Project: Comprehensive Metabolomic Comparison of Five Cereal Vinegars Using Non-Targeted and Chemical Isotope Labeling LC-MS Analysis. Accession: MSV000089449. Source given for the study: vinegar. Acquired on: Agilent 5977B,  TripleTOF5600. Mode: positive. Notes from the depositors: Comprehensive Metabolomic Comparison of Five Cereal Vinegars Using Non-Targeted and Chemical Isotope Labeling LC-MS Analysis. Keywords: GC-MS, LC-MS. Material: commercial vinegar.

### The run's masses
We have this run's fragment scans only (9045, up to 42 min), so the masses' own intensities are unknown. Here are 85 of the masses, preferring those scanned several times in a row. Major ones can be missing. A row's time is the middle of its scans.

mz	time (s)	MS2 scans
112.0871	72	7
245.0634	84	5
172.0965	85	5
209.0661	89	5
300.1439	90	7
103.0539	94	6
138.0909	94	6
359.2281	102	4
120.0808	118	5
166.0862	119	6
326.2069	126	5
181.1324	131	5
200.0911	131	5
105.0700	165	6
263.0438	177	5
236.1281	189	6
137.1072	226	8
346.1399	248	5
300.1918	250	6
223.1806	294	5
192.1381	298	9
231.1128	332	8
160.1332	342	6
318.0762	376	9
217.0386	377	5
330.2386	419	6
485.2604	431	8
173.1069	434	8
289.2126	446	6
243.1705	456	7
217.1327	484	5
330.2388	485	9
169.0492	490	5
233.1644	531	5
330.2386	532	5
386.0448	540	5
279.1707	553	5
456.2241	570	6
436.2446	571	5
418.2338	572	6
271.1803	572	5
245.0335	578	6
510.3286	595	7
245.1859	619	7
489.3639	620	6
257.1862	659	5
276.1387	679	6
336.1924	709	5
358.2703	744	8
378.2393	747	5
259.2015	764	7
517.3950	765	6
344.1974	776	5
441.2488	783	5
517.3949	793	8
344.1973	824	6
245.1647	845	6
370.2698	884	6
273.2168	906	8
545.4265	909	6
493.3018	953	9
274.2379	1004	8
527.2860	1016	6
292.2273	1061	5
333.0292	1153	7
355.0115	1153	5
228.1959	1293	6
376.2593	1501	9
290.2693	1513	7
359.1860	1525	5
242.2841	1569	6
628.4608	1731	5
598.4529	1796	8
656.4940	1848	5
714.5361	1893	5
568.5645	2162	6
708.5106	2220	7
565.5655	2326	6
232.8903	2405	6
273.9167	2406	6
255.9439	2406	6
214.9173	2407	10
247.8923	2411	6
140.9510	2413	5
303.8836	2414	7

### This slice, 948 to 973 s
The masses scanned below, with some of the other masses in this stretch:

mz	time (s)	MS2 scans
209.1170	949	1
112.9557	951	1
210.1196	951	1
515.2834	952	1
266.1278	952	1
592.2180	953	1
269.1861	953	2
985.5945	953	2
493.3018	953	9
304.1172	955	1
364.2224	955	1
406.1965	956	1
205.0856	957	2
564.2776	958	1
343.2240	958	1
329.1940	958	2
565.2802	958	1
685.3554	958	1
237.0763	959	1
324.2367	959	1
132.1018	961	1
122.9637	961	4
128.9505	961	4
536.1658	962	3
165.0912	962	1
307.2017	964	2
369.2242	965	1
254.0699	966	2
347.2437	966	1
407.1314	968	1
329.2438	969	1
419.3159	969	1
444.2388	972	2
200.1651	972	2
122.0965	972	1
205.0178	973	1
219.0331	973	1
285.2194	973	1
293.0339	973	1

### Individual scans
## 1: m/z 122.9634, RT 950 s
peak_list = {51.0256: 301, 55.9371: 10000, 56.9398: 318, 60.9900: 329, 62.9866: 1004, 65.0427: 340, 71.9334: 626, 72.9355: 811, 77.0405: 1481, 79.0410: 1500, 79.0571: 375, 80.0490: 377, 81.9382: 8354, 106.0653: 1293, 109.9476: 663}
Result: Likely inorganic or metal-containing ion.

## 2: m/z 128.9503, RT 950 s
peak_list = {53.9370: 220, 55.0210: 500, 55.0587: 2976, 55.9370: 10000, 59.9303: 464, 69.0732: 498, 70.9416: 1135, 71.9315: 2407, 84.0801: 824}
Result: Likely inorganic or metal-containing ion.

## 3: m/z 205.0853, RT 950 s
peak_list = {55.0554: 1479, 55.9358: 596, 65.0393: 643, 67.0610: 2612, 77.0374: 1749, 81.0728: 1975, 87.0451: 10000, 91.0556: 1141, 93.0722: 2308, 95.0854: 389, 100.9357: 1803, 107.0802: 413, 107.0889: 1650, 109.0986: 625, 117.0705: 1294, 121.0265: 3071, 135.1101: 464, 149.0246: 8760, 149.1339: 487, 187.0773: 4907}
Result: The ion is C12H13O3+.
Peak assignments: 55.0554 = C4H7+ | 65.0393 = C5H5+ | 87.0451 = C4H7O2+ | 117.0705 = C9H9+ (loss of C3H4O3) | 149.0246 = C8H5O3+ (loss of C4H8)

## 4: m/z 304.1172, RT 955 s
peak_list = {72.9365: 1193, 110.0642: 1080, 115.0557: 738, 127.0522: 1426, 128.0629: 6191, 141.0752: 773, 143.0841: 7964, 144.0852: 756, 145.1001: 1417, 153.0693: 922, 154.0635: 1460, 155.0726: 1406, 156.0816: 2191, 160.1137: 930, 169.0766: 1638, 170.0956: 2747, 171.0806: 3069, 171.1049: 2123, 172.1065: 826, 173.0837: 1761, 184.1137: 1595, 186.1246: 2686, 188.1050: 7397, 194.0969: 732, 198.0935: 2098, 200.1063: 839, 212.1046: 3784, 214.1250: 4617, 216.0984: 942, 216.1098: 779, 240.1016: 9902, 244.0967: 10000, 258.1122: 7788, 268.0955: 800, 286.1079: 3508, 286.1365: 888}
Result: C16H18NO5+; most likely C16H17NO5 as [M+H]+. No structure assigned.
Peak assignments: 128.0629 = C10H8+• | 153.0693 = C12H9+ | 154.0635 = C8H10O3+• | 155.0726 = C11H9N+• | 156.0816 = C11H10N+ | 170.0956 = C12H12N+ | 171.0806 = C12H11O+ | 171.1049 = C12H13N+• | 173.0837 = C11H11NO+• | 184.1137 = C13H14N+ | 194.0969 = C14H12N+ | 200.1063 = C13H14NO+ | 240.1016 = C15H14NO2+ (loss of CH2O2 + H2O) | 244.0967 = C14H14NO3+ (loss of C2H4O2) | 258.1122 = C15H16NO3+ (loss of CH2O2) | 268.0955 = C16H14NO3+ (loss of 2 H2O) | 286.1079 = C16H16NO4+ (loss of H2O)

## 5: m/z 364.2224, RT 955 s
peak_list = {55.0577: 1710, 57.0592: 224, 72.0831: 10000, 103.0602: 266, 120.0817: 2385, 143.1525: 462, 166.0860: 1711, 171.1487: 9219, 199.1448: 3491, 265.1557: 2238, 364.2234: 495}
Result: The ion is C19H30N3O4+. Class: Polypeptides.
Peak assignments: 120.0817 = C8H10N+ | 166.0860 = C9H12NO2+ | 171.1487 = C9H19N2O+ | 199.1448 = C10H19N2O2+ | 265.1557 = C14H21N2O3+ (loss of C5H9NO) | 364.2234 = C19H30N3O4+ (precursor)

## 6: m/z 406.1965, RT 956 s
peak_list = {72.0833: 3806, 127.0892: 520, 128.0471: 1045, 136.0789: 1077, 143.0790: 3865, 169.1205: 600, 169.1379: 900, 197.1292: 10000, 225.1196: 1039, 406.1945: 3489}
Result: Tentative composition C20H28N3O6+.
Peak assignments: 197.1292 = C10H17N2O2+ | 406.1945 = C20H28N3O6+ (precursor)

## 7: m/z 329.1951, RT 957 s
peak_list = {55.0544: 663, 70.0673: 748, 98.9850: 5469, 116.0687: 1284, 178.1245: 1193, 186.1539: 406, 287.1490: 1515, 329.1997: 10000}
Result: Losses from the precursor: C3H6 to 287.1490. Small ions: 55.0544 C4H7+. No confident formula. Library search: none.

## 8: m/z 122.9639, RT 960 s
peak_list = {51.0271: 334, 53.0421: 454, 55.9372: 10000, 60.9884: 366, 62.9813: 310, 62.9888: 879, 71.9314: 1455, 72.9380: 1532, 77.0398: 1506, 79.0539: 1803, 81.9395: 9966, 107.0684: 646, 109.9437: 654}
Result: Likely inorganic or metal-containing ion.

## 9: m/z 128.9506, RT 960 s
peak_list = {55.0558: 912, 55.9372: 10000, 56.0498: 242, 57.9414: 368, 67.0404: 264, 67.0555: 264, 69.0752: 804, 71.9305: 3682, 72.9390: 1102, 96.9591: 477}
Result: Likely inorganic or metal-containing ion.

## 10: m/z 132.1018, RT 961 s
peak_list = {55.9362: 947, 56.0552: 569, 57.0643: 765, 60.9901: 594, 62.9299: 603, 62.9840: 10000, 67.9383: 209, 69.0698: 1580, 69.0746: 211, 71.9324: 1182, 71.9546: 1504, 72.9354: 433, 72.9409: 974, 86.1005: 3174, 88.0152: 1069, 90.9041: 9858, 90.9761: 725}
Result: The ion is C6H14NO2+. Much of the strong signal is not assigned to this ion.

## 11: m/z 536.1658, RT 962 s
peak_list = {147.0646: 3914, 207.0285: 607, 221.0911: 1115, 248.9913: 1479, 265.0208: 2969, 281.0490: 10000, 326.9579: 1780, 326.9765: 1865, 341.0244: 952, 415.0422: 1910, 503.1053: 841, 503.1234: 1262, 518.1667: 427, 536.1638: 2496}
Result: Likely siloxane background ion.

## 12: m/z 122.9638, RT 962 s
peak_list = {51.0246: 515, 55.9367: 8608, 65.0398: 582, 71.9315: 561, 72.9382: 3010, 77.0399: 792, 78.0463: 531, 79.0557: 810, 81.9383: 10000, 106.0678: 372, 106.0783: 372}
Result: Likely inorganic or metal-containing ion.

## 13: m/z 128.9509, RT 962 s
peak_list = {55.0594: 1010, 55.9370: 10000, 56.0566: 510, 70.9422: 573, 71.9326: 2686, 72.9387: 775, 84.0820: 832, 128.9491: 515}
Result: Likely inorganic or metal-containing ion.

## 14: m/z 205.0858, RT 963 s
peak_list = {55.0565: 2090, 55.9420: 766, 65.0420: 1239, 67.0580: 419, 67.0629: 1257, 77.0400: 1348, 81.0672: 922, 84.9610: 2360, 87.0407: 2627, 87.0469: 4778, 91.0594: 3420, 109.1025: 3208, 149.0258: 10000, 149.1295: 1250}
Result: Tentative composition C12H13O3+. The call may need more than this one scan. Much of the strong signal is not assigned to this ion.

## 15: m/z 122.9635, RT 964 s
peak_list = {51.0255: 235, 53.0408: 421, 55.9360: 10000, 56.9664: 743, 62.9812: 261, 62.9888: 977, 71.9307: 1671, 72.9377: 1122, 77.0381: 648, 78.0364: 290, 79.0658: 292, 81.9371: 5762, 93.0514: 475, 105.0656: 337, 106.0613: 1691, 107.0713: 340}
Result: Likely inorganic or metal-containing ion.

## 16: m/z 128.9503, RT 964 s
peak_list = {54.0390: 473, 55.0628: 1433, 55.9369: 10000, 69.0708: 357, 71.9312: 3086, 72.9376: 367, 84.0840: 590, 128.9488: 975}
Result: Likely inorganic or metal-containing ion.

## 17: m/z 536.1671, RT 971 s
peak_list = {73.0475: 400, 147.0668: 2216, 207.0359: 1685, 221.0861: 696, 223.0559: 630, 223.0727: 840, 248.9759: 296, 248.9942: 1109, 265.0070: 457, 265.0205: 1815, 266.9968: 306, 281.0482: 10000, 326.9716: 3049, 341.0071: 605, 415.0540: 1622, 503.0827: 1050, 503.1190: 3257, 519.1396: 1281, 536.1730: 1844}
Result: Likely siloxane background ion.

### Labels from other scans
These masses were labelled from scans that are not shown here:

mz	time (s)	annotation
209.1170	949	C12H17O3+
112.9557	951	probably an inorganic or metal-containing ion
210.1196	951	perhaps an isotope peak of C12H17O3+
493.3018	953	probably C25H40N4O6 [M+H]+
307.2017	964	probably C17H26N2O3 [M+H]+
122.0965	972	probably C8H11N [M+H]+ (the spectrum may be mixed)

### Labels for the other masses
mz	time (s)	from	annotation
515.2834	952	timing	probably [M+Na]+ of the molecule that gives 493.3018 (C25H40N4O6)
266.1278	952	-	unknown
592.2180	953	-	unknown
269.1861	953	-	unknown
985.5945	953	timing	probably [2M+H]+ of the molecule that gives 493.3018 (C25H40N4O6)
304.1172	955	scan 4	probably C16H17NO5 [M+H]+
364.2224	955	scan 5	C19H30N3O4+
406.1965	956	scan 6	tentatively C20H28N3O6+
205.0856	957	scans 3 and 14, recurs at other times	C12H13O3+ (perhaps background, or a peak's tail)
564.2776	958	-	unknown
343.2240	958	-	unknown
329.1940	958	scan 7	unknown
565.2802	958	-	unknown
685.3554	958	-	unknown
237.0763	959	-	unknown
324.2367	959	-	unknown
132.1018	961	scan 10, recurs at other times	probably C6H14NO2+ (the spectrum may be mixed) (perhaps background, or a peak's tail)
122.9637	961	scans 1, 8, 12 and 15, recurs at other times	probably an inorganic or metal-containing ion (perhaps background, or a peak's tail)
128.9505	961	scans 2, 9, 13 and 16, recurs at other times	probably an inorganic or metal-containing ion (perhaps background, or a peak's tail)
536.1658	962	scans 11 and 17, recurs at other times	probably a siloxane background ion (perhaps background, or a peak's tail)
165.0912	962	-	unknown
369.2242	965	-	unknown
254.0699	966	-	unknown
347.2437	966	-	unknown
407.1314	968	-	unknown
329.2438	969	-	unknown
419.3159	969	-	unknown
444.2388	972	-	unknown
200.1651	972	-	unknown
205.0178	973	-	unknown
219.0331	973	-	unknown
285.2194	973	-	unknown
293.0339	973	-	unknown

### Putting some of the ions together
- At 953 s, 3 masses probably come from one molecule, C25H40N4O6: 493.3018 [M+H]+, 515.2834 [M+Na]+ and 985.5945 [2M+H]+.